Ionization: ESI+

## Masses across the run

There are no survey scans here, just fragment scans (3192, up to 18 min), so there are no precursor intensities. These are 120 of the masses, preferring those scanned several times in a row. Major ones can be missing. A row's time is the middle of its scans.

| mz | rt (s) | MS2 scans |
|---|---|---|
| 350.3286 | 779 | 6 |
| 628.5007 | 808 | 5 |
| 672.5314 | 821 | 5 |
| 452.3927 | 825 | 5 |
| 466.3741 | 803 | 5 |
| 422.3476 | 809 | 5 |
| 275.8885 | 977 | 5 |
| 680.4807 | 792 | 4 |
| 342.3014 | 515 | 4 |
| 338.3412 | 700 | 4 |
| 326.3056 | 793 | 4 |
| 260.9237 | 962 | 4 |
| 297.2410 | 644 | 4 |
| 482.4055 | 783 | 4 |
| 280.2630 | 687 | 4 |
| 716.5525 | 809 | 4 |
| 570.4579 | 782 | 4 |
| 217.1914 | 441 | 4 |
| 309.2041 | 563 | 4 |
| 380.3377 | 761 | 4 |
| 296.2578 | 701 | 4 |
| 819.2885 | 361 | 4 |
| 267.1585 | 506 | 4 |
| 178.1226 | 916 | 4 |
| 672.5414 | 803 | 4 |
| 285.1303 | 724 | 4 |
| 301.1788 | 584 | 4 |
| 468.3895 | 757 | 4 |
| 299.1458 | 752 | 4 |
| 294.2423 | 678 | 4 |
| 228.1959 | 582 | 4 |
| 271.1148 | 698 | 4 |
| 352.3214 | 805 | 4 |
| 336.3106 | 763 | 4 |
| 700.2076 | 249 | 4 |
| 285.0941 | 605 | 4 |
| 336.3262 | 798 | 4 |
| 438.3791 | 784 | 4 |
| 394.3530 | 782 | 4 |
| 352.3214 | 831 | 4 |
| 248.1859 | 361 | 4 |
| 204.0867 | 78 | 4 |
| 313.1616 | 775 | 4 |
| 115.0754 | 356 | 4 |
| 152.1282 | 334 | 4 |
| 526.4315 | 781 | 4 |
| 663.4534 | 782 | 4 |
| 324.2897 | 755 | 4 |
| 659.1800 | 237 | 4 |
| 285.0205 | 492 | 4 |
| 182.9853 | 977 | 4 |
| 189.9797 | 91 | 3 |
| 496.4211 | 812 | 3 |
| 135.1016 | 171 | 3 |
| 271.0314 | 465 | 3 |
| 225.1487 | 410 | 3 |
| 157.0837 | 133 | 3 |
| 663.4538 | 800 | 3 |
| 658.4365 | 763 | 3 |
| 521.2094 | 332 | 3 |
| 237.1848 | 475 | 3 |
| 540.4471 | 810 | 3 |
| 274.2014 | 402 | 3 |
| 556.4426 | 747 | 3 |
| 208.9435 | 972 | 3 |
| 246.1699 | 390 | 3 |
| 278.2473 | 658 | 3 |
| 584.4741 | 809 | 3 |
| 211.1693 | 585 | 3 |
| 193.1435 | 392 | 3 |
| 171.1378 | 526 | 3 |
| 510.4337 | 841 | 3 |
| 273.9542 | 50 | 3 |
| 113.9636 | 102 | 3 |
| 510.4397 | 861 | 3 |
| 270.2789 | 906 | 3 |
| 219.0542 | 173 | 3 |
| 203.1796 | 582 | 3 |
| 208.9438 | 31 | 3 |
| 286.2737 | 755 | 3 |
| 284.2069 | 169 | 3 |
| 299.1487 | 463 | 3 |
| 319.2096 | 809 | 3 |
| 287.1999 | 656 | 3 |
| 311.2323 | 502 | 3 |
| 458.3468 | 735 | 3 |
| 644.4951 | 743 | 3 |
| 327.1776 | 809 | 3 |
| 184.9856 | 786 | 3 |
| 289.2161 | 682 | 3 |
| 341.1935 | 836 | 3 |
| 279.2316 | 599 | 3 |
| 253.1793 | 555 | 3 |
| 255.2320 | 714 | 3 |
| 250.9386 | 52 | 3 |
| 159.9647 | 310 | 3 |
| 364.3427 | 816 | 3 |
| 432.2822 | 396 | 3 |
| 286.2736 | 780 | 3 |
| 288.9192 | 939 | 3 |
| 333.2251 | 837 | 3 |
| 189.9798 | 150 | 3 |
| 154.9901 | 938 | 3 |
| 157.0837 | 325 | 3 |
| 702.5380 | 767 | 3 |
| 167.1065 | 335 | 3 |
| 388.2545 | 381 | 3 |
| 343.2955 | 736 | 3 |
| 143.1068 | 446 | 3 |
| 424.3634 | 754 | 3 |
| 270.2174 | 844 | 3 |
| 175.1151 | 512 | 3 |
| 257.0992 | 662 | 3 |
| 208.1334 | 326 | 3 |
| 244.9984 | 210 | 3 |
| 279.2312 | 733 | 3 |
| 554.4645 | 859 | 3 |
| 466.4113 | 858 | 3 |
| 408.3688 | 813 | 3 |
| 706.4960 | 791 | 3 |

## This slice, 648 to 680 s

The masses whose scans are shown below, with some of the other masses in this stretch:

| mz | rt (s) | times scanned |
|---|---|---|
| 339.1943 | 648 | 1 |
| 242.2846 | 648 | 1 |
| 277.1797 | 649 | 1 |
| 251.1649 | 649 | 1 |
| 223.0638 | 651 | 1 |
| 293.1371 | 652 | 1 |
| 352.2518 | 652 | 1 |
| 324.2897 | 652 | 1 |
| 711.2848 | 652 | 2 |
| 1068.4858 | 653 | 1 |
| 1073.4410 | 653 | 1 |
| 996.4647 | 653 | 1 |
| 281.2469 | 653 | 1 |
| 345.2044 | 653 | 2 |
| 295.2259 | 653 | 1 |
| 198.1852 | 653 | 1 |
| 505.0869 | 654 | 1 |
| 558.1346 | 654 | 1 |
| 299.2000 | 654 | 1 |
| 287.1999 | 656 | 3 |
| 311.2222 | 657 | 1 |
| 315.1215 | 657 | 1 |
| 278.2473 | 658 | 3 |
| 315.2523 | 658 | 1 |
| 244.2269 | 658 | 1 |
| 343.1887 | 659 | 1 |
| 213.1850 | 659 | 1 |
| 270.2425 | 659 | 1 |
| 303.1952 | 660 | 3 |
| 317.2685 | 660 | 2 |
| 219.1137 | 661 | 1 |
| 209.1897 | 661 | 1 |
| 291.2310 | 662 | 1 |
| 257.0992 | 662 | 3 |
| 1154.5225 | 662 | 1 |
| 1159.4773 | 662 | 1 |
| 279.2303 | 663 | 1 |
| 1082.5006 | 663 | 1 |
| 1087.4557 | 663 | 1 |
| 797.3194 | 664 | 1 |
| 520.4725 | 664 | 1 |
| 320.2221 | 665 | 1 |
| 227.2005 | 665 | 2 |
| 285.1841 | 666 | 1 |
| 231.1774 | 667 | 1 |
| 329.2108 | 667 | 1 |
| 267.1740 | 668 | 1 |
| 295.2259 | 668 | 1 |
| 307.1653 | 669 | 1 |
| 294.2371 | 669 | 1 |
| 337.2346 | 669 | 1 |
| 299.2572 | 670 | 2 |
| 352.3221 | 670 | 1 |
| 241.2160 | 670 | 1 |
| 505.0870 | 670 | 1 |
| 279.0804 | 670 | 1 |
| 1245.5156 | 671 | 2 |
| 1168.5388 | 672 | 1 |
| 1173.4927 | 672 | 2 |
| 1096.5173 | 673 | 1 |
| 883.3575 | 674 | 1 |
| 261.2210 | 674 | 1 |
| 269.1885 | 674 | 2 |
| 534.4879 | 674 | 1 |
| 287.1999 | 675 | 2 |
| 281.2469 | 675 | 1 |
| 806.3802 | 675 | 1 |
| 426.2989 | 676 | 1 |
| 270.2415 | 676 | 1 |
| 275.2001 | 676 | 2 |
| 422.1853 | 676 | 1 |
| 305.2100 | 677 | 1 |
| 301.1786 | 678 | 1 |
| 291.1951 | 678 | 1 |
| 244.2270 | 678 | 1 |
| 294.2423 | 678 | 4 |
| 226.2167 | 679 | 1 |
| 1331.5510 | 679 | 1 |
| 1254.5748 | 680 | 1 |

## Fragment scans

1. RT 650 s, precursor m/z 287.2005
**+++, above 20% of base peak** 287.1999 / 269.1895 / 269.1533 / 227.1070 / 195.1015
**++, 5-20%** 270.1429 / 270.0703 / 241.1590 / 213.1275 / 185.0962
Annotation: Ion formula probably C19H27O2+.
Annotated peaks: 185.0962 C13H13O+ loss of C6H14O; 213.1275 C15H17O+ loss of C4H10O; 241.1590 C17H21O+ loss of C2H6O; 269.1895 C19H25O+ loss of H2O; 287.1999 precursor

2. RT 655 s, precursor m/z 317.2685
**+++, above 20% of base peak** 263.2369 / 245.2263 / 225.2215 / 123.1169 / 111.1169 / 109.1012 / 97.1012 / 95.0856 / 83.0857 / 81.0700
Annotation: Likely formula C18H36O4 ([M+H]+, ion C18H37O4+). Class: Fatty Acyls.
Annotated peaks: 81.0700 C6H9+; 83.0857 C6H11+; 95.0856 C7H11+; 97.1012 C7H13+; 109.1012 C8H13+; 111.1169 C8H15+; 123.1169 C9H15+; 225.2215 C15H29O+ loss of C3H8O3; 245.2263 C18H29+; 263.2369 C18H31O+ loss of 3 H2O

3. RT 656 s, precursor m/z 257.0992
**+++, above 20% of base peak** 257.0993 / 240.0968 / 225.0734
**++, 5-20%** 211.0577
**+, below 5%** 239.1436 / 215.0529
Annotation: Likely formula C16H16OS ([M+H]+, ion C16H17OS+).
Ranked candidates for C16H16OS [M+H]+: 3-ethyl-8-methyl-6H-benzo[c]thiochromene 5-oxide, CCc1ccc2c(c1)S(=O)Cc1cc(C)ccc1-2, p=4%; 2,9,9-trimethylthioxanthene 10-oxide, Cc1ccc2c(c1)C(C)(C)c1ccccc1S2=O, p=3%; CCc1ccc2c(c1)S(=O)c1cc(CC)ccc1-2 (in silico), p=3%; none of these, p=90%
Annotated peaks: 211.0577 C14H11S+ loss of C2H6O; 225.0734 C15H13S+ loss of CH4O; 240.0968 C16H16S+•; 257.0993 precursor

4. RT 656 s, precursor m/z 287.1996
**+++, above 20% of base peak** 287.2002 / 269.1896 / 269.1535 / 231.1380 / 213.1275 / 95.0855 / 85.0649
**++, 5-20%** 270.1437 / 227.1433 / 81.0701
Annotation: The ion is C19H27O2+.
Annotated peaks: 81.0701 C6H9+; 85.0649 C5H9O+; 95.0855 C7H11+ loss of C12H16O2; 213.1275 C15H17O+ loss of C4H10O; 227.1433 C16H19O+ loss of C3H8O; 231.1380 C15H19O2+ loss of C4H8; 269.1896 C19H25O+ loss of H2O; 287.2002 precursor

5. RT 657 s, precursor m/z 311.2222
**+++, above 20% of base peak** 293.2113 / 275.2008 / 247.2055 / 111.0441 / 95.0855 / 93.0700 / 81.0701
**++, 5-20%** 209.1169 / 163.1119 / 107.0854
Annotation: The ion is C18H31O4+.
Annotated peaks: 81.0701 C6H9+; 93.0700 C7H9+; 95.0855 C7H11+; 107.0854 C8H11+; 111.0441 C6H7O2+; 163.1119 C11H15O+ loss of C7H16O3; 209.1169 C12H17O3+ loss of C6H14O; 247.2055 C17H27O+ loss of CH2O2 + H2O; 275.2008 C18H27O2+ loss of 2 H2O; 293.2113 C18H29O3+ loss of H2O

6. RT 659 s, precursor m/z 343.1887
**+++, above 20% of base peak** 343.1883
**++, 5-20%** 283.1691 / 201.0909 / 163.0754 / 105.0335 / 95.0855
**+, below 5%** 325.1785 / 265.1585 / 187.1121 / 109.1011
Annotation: The ion is C19H28NaO4+. This ion alone may not settle the call.
Annotated peaks: 95.0855 C7H11+; 105.0335 C7H5O+; 109.1011 C8H13+; 163.0754 C10H11O2+ loss of C9H17NaO2; 187.1121 C13H15O+ loss of C6H13NaO3; 201.0909 C13H13O2+; 265.1585 C19H21O+; 283.1691 C19H23O2+; 325.1785 C19H26NaO3+ loss of H2O; 343.1883 precursor

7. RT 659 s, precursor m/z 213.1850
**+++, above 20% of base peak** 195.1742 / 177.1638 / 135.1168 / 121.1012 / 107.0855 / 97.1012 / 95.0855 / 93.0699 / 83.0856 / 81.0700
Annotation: Level 2: delta-Tridecalactone | C13H24O2 | [M+H]+ | CCCCCCCCC1CCCC(=O)O1. Compound class: Lactones.
Annotated peaks: 81.0700 C6H9+ loss of C7H16O2; 83.0856 C6H11+ loss of C7H14O2; 93.0699 C7H9+; 95.0855 C7H11+ loss of C6H14O2; 97.1012 C7H13+ loss of C6H12O2; 107.0855 C8H11+; 135.1168 C10H15+; 177.1638 C13H21+ loss of 2 H2O; 195.1742 C13H23O+ loss of H2O

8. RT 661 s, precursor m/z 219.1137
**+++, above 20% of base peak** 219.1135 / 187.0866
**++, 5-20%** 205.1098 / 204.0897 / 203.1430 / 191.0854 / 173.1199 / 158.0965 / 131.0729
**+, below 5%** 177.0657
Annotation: Likely formula C12H14N2O2 ([M+H]+, ion C12H15N2O2+).
Ranked candidates for C12H14N2O2 [M+H]+: 2,2,4-trimethyl-6-nitro-1H-quinoline, CC1=CC(C)(C)Nc2ccc([N+](=O)[O-])cc21, p=31%; 2,2,4-trimethyl-7-nitro-1H-quinoline, CC1=CC(C)(C)Nc2cc([N+](=O)[O-])ccc21, p=21%; 1,3,3-trimethyl-2-methylidene-5-nitroindole, C=C1N(C)c2ccc([N+](=O)[O-])cc2C1(C)C, p=6%; none of these, p=42%
Annotated peaks: 131.0729 C9H9N+•; 158.0965 C11H12N+ loss of CH3NO2; 177.0657 C9H9N2O2+ loss of C3H6; 187.0866 C11H11N2O+ loss of CH4O; 204.0897 C11H12N2O2+•; 219.1135 precursor

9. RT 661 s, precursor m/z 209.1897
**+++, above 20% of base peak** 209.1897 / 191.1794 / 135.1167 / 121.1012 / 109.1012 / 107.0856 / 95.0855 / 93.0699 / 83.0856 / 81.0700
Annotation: The ion is C14H25O+.
Annotated peaks: 81.0700 C6H9+ loss of C8H16O; 83.0856 C6H11+ loss of C8H14O; 93.0699 C7H9+ loss of C7H16O; 95.0855 C7H11+ loss of C7H14O; 107.0856 C8H11+ loss of C6H14O; 109.1012 C8H13+ loss of C6H12O; 121.1012 C9H13+ loss of C5H12O; 135.1167 C10H15+ loss of C4H10O; 191.1794 C14H23+ loss of H2O; 209.1897 precursor

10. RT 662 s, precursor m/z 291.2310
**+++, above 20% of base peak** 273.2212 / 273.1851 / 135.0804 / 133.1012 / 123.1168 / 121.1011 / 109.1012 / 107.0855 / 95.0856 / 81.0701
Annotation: The ion is C19H31O2+.
Annotated peaks: 81.0701 C6H9+; 95.0856 C7H11+ loss of C12H20O2; 107.0855 C8H11+ loss of C11H20O2; 109.1012 C8H13+ loss of C11H18O2; 121.1011 C9H13+ loss of C10H18O2; 123.1168 C9H15+ loss of C10H16O2; 133.1012 C10H13+ loss of C9H18O2; 135.0804 C9H11O+ loss of C10H20O; 273.2212 C19H29O+ loss of H2O

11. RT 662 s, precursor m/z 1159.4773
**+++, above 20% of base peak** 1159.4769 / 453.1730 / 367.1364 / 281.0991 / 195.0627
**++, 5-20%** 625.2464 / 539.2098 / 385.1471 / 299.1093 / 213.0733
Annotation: Likely formula C52H80O27 ([M+Na]+, ion C52H80NaO27+).
Ranked candidates for C52H80O27 [M+Na]+: CC(O)CC(=O)OC(C)CC(=O)OC(C)CC(=O)OC(C)CC(=O)OC(C)CC(=O)OC(C)CC(=O)OC(C)CC(=O)OC(C)CC(=O)OC(C)CC(=O)OC(C)CC(=O)OC(C)CC(=O)OC(C)CC(=O)OC(C)CC(=O)O (in silico), p=18%; none of these, p=82%
Annotated peaks: 195.0627 C8H12NaO4+; 213.0733 C8H14NaO5+; 281.0991 C12H18NaO6+; 299.1093 C12H20NaO7+; 367.1364 C16H24NaO8+; 385.1471 C16H26NaO9+; 1159.4769 precursor

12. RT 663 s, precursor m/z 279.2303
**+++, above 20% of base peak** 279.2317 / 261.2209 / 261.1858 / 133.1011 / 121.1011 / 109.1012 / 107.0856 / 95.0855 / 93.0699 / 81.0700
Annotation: The ion is C18H31O2+. Class: Fatty Acyls.
Annotated peaks: 81.0700 C6H9+ loss of C12H22O2; 93.0699 C7H9+ loss of C11H22O2; 95.0855 C7H11+ loss of C11H20O2; 107.0856 C8H11+ loss of C10H20O2; 109.1012 C8H13+ loss of C10H18O2; 121.1011 C9H13+ loss of C9H18O2; 133.1011 C10H13+ loss of C8H18O2; 261.2209 C18H29O+ loss of H2O; 279.2317 precursor

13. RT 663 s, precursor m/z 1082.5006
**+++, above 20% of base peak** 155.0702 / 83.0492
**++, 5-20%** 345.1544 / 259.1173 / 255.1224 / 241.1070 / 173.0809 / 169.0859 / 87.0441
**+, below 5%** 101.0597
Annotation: Ion formula probably C49H80NO25+.
Annotated peaks: 83.0492 C5H7O+; 87.0441 C4H7O2+; 155.0702 C8H11O3+; 169.0859 C9H13O3+; 173.0809 C8H13O4+; 241.1070 C12H17O5+; 255.1224 C13H19O5+; 259.1173 C12H19O6+; 345.1544 C16H25O8+

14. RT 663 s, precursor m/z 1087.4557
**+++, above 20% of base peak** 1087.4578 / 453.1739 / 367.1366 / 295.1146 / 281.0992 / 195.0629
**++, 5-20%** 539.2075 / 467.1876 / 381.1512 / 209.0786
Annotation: Ion formula probably C49H76NaO25+.
Annotated peaks: 195.0629 C8H12NaO4+; 209.0786 C9H14NaO4+; 281.0992 C12H18NaO6+; 295.1146 C13H20NaO6+; 367.1366 C16H24NaO8+; 381.1512 C17H26NaO8+; 1087.4578 precursor

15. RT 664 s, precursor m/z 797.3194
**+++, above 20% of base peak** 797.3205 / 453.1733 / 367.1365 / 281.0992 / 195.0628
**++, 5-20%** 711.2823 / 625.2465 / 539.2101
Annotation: Likely formula C36H54O18 ([M+Na]+, ion C36H54NaO18+). Class: Carboxylic acids and derivatives.
Ranked candidates for C36H54O18 [M+Na]+: CC1CC(=O)OC(C)CC(=O)OC(C)CC(=O)OC(C)CC(=O)OC(C)CC(=O)OC(C)CC(=O)OC(C)CC(=O)OC(C)CC(=O)OC(C)CC(=O)O1 (in silico), p=18%; none of these, p=82%
Annotated peaks: 195.0628 C8H12NaO4+; 281.0992 C12H18NaO6+; 367.1365 C16H24NaO8+; 797.3205 precursor

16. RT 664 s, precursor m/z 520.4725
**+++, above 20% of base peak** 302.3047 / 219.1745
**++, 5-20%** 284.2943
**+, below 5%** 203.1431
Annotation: Likely formula C33H61NO3 ([M+H]+, ion C33H62NO3+). Class: Benzene and substituted derivatives.
Annotated peaks: 203.1431 C14H19O+; 219.1745 C15H23O+; 284.2943 C18H38NO+; 302.3047 C18H40NO2+

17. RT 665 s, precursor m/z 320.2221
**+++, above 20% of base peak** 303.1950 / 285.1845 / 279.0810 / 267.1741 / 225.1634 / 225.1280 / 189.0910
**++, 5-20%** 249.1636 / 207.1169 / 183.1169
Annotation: Likely formula C19H26O3 ([M+NH4]+, ion C19H30NO3+).
Annotated peaks: 189.0910 C12H13O2+ loss of C7H17NO; 207.1169 C16H15+; 225.1280 C16H17O+; 225.1634 C17H21+; 249.1636 C19H21+; 267.1741 C19H23O+ loss of 2 H2O + NH3; 285.1845 C19H25O2+ loss of H2O + NH3; 303.1950 C19H27O3+ loss of NH3

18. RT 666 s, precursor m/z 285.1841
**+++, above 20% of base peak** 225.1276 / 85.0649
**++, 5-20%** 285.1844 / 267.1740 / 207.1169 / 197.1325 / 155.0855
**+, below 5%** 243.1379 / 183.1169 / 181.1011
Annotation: The ion is C19H25O2+.
Annotated peaks: 85.0649 C5H9O+; 155.0855 C12H11+ loss of C7H14O2; 197.1325 C15H17+ loss of C4H8O2; 207.1169 C16H15+; 225.1276 C16H17O+ loss of C3H8O; 267.1740 C19H23O+ loss of H2O; 285.1844 precursor

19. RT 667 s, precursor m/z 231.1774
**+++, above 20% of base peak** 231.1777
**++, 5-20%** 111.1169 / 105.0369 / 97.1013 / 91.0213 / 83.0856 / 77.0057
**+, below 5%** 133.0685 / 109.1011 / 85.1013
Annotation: Likely formula C13H26OS ([M+H]+, ion C13H27OS+).
Annotated peaks: 77.0057 C2H5OS+ loss of C11H22; 83.0856 C6H11+ loss of C7H16OS; 85.1013 C6H13+ loss of C7H14OS; 91.0213 C3H7OS+ loss of C10H20; 97.1013 C7H13+ loss of C6H14OS; 105.0369 C4H9OS+ loss of C9H18; 109.1011 C8H13+; 111.1169 C8H15+ loss of C5H12OS; 133.0685 C6H13OS+ loss of C7H14; 231.1777 precursor

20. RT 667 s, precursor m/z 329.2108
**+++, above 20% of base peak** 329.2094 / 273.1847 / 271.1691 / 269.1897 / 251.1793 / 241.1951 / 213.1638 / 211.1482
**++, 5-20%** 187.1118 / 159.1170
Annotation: The ion is C21H29O3+.
Annotated peaks: 159.1170 C12H15+ loss of C9H14O3; 187.1118 C13H15O+ loss of C8H14O2; 211.1482 C16H19+ loss of C5H10O3; 213.1638 C16H21+ loss of C5H8O3; 241.1951 C18H25+ loss of C3H4O3; 251.1793 C19H23+ loss of C2H6O3; 269.1897 C19H25O+ loss of C2H4O2; 271.1691 C18H23O2+ loss of C3H6O; 273.1847 C18H25O2+ loss of C3H4O; 329.2094 precursor

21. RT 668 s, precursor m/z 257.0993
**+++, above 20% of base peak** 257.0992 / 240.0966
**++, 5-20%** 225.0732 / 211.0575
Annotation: Likely formula C16H16OS ([M+H]+, ion C16H17OS+).
Ranked candidates for C16H16OS [M+H]+: 3-ethyl-8-methyl-6H-benzo[c]thiochromene 5-oxide, CCc1ccc2c(c1)S(=O)Cc1cc(C)ccc1-2, p=4%; 2,9,9-trimethylthioxanthene 10-oxide, Cc1ccc2c(c1)C(C)(C)c1ccccc1S2=O, p=3%; CCc1ccc2c(c1)S(=O)c1cc(CC)ccc1-2 (in silico), p=3%; none of these, p=90%
Annotated peaks: 211.0575 C14H11S+ loss of C2H6O; 225.0732 C15H13S+ loss of CH4O; 240.0966 C16H16S+•; 257.0992 precursor

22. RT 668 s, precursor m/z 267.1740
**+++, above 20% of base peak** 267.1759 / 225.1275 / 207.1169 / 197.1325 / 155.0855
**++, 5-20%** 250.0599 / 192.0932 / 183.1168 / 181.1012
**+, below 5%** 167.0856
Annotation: Comes out with scan 17, and the two masses fit one molecule, C19H26O3, as [M+NH4]+ there and [M+H-2H2O]+ here. The ion is then C19H23O+.
Annotated peaks: 155.0855 C12H11+ loss of C7H12O; 167.0856 C13H11+ loss of C6H12O; 181.1012 C14H13+ loss of C5H10O; 183.1168 C14H15+ loss of C5H8O; 197.1325 C15H17+ loss of C4H6O; 207.1169 C16H15+ loss of C3H8O; 225.1275 C16H17O+ loss of C3H6; 267.1759 precursor

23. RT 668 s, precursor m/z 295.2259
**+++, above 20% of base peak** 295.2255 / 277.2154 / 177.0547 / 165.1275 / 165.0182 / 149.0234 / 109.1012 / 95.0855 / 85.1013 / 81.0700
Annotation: Ion formula probably C18H31O3+.
Annotated peaks: 81.0700 C6H9+; 85.1013 C6H13+; 95.0855 C7H11+; 109.1012 C8H13+ loss of C10H18O3; 165.1275 C11H17O+ loss of C7H14O2; 277.2154 C18H29O2+ loss of H2O; 295.2255 precursor

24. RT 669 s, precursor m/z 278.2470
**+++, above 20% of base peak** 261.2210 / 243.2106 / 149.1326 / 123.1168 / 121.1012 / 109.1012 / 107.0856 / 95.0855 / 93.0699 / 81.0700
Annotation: The ion is C18H32NO+.
Annotated peaks: 81.0700 C6H9+ loss of C12H23NO; 93.0699 C7H9+ loss of C11H23NO; 95.0855 C7H11+ loss of C11H21NO; 107.0856 C8H11+ loss of C10H21NO; 109.1012 C8H13+ loss of C10H19NO; 121.1012 C9H13+ loss of C9H19NO; 123.1168 C9H15+ loss of C9H17NO; 149.1326 C11H17+ loss of C7H15NO; 243.2106 C18H27+ loss of H2O + NH3; 261.2210 C18H29O+ loss of NH3

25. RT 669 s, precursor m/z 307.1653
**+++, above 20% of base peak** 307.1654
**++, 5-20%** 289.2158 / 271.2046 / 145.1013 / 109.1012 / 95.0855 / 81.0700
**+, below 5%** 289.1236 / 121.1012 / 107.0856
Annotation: Ion formula probably C16H23N2O4+. The call may need more than this one scan.
Annotated peaks: 81.0700 C6H9+; 95.0855 C7H11+; 107.0856 C8H11+; 109.1012 C8H13+ loss of C8H10N2O4; 121.1012 C9H13+ loss of C7H10N2O4; 145.1013 C11H13+ loss of C5H10N2O4; 307.1654 precursor

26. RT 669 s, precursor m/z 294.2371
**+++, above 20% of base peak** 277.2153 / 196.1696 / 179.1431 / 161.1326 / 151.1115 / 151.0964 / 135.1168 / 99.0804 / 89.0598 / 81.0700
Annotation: Fragments with one fitting formula: 89.0598 C4H9O2+, 81.0700 C6H9+. Often a marker: 89.0598 (polyethylene glycol unit); isomers are possible.

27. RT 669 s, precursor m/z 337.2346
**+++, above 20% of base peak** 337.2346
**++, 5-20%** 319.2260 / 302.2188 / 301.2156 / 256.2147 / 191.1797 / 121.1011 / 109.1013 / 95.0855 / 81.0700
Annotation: Ion formula probably C18H34NaO4+. A better scan would help confirm this.
Annotated peaks: 81.0700 C6H9+; 95.0855 C7H11+; 109.1013 C8H13+; 121.1011 C9H13+; 191.1797 C14H23+; 319.2260 C18H32NaO3+ loss of H2O; 337.2346 precursor

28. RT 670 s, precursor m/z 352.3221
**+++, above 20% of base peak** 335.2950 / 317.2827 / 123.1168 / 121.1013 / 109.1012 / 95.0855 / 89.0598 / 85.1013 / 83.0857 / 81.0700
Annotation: Likely formula C22H38O2 ([M+NH4]+, ion C22H42NO2+).
Annotated peaks: 81.0700 C6H9+; 83.0857 C6H11+; 85.1013 C6H13+; 95.0855 C7H11+; 109.1012 C8H13+; 121.1013 C9H13+; 123.1168 C9H15+; 317.2827 C22H37O+ loss of H2O + NH3; 335.2950 C22H39O2+ loss of NH3

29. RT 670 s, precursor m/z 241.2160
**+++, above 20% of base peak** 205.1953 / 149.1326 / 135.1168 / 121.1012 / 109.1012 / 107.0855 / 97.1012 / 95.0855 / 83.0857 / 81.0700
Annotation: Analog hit: Lactobacillic acid | CCCCCCC1CC1CCCCCCCCCC(=O)O | [M+H]+ | delta -56.0626 | -C4H8. That gives C15H28O2 ([M+H]+).
Annotated peaks: 81.0700 C6H9+ loss of C9H20O2; 83.0857 C6H11+ loss of C9H18O2; 95.0855 C7H11+ loss of C8H18O2; 97.1012 C7H13+ loss of C8H16O2; 107.0855 C8H11+; 109.1012 C8H13+ loss of C7H16O2; 121.1012 C9H13+; 205.1953 C15H25+ loss of 2 H2O

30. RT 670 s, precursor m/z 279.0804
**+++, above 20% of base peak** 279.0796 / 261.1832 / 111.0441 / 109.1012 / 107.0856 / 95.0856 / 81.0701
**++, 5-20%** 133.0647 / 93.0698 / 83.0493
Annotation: Ion formula probably C16H16NaOS+. This ion alone may not settle the call.

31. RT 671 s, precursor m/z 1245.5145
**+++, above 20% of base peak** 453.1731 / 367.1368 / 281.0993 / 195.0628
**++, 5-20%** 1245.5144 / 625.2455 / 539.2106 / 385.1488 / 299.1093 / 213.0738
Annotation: Likely formula C56H86O29 ([M+Na]+, ion C56H86NaO29+).
Ranked candidates for C56H86O29 [M+Na]+: CC(O)CC(=O)OC(C)CC(=O)OC(C)CC(=O)OC(C)CC(=O)OC(C)CC(=O)OC(C)CC(=O)OC(C)CC(=O)OC(C)CC(=O)OC(C)CC(=O)OC(C)CC(=O)OC(C)CC(=O)OC(C)CC(=O)OC(C)CC(=O)OC(C)CC(=O)O (in silico), p=22%; none of these, p=78%
Annotated peaks: 195.0628 C8H12NaO4+; 213.0738 C8H14NaO5+; 281.0993 C12H18NaO6+; 299.1093 C12H20NaO7+; 1245.5144 precursor

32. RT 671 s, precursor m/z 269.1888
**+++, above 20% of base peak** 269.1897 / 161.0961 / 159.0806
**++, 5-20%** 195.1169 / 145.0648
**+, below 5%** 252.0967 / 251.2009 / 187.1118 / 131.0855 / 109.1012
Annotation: Ion formula probably C19H25O+.
Annotated peaks: 109.1012 C8H13+ loss of C11H12O; 131.0855 C10H11+ loss of C9H14O; 145.0648 C10H9O+ loss of C9H16; 159.0806 C11H11O+ loss of C8H14; 161.0961 C11H13O+ loss of C8H12; 187.1118 C13H15O+ loss of C6H10; 195.1169 C15H15+ loss of C4H10O; 269.1897 precursor

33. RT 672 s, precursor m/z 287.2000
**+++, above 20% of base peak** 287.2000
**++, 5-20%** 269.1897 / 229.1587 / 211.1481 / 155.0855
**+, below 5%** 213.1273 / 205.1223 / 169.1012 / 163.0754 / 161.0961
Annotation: The ion is C19H27O2+.
Annotated peaks: 155.0855 C12H11+ loss of C7H16O2; 161.0961 C11H13O+ loss of C8H14O; 163.0754 C10H11O2+ loss of C9H16; 169.1012 C13H13+ loss of C6H14O2; 205.1223 C13H17O2+ loss of C6H10; 211.1481 C16H19+ loss of C3H8O2; 213.1273 C15H17O+ loss of C4H10O; 229.1587 C16H21O+ loss of C3H6O; 269.1897 C19H25O+ loss of H2O; 287.2000 precursor

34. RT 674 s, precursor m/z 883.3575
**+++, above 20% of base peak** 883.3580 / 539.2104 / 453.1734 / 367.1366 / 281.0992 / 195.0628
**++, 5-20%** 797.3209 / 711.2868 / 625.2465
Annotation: Likely formula C40H60O20 ([M+Na]+, ion C40H60NaO20+). Class: Carboxylic acids and derivatives.
Ranked candidates for C40H60O20 [M+Na]+: CC1CC(=O)OC(C)CC(=O)OC(C)CC(=O)OC(C)CC(=O)OC(C)CC(=O)OC(C)CC(=O)OC(C)CC(=O)OC(C)CC(=O)OC(C)CC(=O)OC(C)CC(=O)O1 (in silico), p=17%; none of these, p=83%
Annotated peaks: 195.0628 C8H12NaO4+; 281.0992 C12H18NaO6+; 367.1366 C16H24NaO8+; 883.3580 precursor

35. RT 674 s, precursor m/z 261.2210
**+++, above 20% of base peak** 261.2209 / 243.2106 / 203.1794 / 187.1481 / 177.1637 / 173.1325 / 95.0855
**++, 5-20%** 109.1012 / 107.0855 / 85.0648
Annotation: The ion is C18H29O+.
Annotated peaks: 85.0648 C5H9O+ loss of C13H20; 95.0855 C7H11+ loss of C11H18O; 107.0855 C8H11+ loss of C10H18O; 109.1012 C8H13+ loss of C10H16O; 173.1325 C13H17+ loss of C5H12O; 177.1637 C13H21+ loss of C5H8O; 187.1481 C14H19+ loss of C4H10O; 203.1794 C15H23+ loss of C3H6O; 243.2106 C18H27+ loss of H2O; 261.2209 precursor

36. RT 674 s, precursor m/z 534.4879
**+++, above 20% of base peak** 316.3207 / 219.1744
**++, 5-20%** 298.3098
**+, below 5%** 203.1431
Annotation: Likely formula C34H63NO3 ([M+H]+, ion C34H64NO3+). Class: Benzene and substituted derivatives.
Ranked candidates for C34H63NO3 [M+H]+: CCCCCCCCCCCCCCCCC(O)C(CO)NCc1cc(C(C)(C)C)c(O)c(C(C)(C)C)c1 (in silico), p=19%; none of these, p=81%
Annotated peaks: 203.1431 C14H19O+; 219.1744 C15H23O+; 298.3098 C19H40NO+; 316.3207 C19H42NO2+

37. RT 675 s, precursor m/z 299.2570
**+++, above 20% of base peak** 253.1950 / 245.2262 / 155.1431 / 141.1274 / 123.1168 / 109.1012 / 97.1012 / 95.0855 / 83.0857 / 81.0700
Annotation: The ion is C18H35O3+.
Annotated peaks: 81.0700 C6H9+; 83.0857 C6H11+; 95.0855 C7H11+; 97.1012 C7H13+; 109.1012 C8H13+ loss of C10H22O3; 123.1168 C9H15+ loss of C9H20O3; 141.1274 C9H17O+ loss of C9H18O2; 155.1431 C10H19O+ loss of C8H16O2; 245.2262 C18H29+ loss of 3 H2O

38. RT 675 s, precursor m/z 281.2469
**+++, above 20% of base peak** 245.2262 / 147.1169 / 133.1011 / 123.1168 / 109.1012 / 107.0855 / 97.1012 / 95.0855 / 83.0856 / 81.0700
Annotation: The ion is C18H33O2+. Class: Fatty Acyls.
Annotated peaks: 81.0700 C6H9+; 83.0856 C6H11+ loss of C12H22O2; 95.0855 C7H11+ loss of C11H22O2; 97.1012 C7H13+ loss of C11H20O2; 107.0855 C8H11+ loss of C10H22O2; 109.1012 C8H13+ loss of C10H20O2; 123.1168 C9H15+ loss of C9H18O2; 133.1011 C10H13+; 147.1169 C11H15+; 245.2262 C18H29+ loss of 2 H2O

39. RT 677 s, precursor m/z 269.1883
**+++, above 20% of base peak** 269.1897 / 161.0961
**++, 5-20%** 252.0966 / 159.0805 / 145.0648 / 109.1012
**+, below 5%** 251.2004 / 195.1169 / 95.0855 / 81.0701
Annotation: Ion formula probably C19H25O+.
Annotated peaks: 81.0701 C6H9+ loss of C13H16O; 95.0855 C7H11+ loss of C12H14O; 109.1012 C8H13+ loss of C11H12O; 145.0648 C10H9O+ loss of C9H16; 159.0805 C11H11O+ loss of C8H14; 161.0961 C11H13O+ loss of C8H12; 195.1169 C15H15+ loss of C4H10O; 269.1897 precursor

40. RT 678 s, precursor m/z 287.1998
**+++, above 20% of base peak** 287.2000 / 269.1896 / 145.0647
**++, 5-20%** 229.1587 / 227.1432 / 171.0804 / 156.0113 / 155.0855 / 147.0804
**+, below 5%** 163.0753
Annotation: The ion is C19H27O2+.
Annotated peaks: 145.0647 C10H9O+ loss of C9H18O; 147.0804 C10H11O+ loss of C9H16O; 155.0855 C12H11+ loss of C7H16O2; 163.0753 C10H11O2+ loss of C9H16; 171.0804 C12H11O+ loss of C7H16O; 227.1432 C16H19O+ loss of C3H8O; 229.1587 C16H21O+ loss of C3H6O; 269.1896 C19H25O+ loss of H2O; 287.2000 precursor

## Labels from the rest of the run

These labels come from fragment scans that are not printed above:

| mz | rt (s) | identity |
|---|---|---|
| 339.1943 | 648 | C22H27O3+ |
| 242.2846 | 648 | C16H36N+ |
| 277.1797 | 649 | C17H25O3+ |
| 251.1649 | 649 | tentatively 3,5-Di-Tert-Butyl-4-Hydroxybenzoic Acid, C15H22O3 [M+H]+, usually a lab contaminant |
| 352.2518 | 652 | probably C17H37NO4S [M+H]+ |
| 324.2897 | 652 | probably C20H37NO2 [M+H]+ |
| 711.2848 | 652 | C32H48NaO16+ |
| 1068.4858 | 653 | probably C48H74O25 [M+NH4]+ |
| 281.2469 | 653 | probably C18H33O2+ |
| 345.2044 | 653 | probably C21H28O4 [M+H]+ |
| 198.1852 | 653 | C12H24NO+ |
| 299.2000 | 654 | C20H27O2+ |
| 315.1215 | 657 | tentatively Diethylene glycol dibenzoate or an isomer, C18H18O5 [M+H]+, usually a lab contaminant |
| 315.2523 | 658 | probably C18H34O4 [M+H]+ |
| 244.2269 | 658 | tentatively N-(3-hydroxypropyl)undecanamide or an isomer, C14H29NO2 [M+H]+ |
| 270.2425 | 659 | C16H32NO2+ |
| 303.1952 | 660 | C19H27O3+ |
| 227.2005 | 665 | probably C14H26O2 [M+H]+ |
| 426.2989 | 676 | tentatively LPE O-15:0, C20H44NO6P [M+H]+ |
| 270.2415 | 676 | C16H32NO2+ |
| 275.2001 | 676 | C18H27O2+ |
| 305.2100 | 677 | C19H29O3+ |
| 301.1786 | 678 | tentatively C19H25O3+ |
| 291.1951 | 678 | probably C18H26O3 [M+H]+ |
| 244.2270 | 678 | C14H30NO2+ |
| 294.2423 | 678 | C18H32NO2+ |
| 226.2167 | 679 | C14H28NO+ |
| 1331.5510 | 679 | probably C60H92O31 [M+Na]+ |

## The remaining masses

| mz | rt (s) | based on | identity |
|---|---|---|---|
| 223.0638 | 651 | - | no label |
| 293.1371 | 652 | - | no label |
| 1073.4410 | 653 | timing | probably [M+Na]+ of the molecule that gives 1068.4858 (C48H74O25) |
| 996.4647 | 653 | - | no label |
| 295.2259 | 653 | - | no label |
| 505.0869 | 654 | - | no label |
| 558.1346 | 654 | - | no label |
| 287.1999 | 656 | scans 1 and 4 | tentatively C19H27O2+ |
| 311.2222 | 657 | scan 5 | C18H31O4+ |
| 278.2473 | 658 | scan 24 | C18H32NO+ |
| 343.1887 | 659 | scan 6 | probably C19H28NaO4+ |
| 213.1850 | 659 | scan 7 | putatively delta-Tridecalactone, C13H24O2 [M+H]+ |
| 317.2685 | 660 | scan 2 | probably C18H36O4 [M+H]+ |
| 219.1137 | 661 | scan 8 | probably C12H14N2O2 [M+H]+ |
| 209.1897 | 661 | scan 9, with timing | probably [M+H-H2O]+ of the molecule that gives 227.2005 (C14H26O2) |
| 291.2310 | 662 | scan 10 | C19H31O2+ |
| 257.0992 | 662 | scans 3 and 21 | probably C16H16OS [M+H]+ |
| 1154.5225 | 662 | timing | probably [M+NH4]+ of the molecule that gives 1159.4773 (C52H80O27) |
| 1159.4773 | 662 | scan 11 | probably C52H80O27 [M+Na]+ |
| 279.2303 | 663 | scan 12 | C18H31O2+ |
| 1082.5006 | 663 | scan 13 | tentatively C49H80NO25+ |
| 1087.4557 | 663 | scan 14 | tentatively C49H76NaO25+ |
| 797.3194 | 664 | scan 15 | probably C36H54O18 [M+Na]+ |
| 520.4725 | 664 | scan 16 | probably C33H61NO3 [M+H]+ |
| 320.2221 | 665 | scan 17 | probably C19H26O3 [M+NH4]+ |
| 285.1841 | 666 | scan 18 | C19H25O2+ |
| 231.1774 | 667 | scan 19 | probably C13H26OS [M+H]+ |
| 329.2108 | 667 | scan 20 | C21H29O3+ |
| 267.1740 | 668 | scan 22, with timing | probably [M+H-2H2O]+ of the molecule that gives 320.2221 (C19H26O3) |
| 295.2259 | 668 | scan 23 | tentatively C18H31O3+ |
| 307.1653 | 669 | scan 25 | tentatively C16H23N2O4+ |
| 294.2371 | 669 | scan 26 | no label |
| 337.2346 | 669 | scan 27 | tentatively C18H34NaO4+ |
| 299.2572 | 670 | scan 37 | C18H35O3+ |
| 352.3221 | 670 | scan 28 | probably C22H38O2 [M+NH4]+ |
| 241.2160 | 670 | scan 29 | probably C15H28O2 [M+H]+ |
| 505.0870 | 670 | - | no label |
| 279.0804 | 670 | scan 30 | tentatively C16H16NaOS+ |
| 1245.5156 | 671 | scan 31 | probably C56H86O29 [M+Na]+ |
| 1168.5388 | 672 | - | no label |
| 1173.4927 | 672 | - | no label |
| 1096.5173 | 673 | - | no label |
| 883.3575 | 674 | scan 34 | probably C40H60O20 [M+Na]+ |
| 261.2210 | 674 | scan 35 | C18H29O+ |
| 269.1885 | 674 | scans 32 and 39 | tentatively C19H25O+ |
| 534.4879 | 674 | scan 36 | probably C34H63NO3 [M+H]+ |
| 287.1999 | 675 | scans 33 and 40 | C19H27O2+ |
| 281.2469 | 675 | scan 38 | C18H33O2+ |
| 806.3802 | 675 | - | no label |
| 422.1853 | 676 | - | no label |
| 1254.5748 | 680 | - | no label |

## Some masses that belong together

- At 653 s, 2 masses probably come from one molecule, C48H74O25: 1068.4858 [M+NH4]+ and 1073.4410 [M+Na]+.
- At 662 s, 2 masses probably come from one molecule, C52H80O27: 1159.4773 [M+Na]+ and 1154.5225 [M+NH4]+.
- At 665 s, 2 masses probably come from one molecule, C19H26O3: 320.2221 [M+NH4]+ and 267.1740 [M+H-2H2O]+.
- At 665 s, 2 masses probably come from one molecule, C14H26O2: 227.2005 [M+H]+ and 209.1897 [M+H-H2O]+.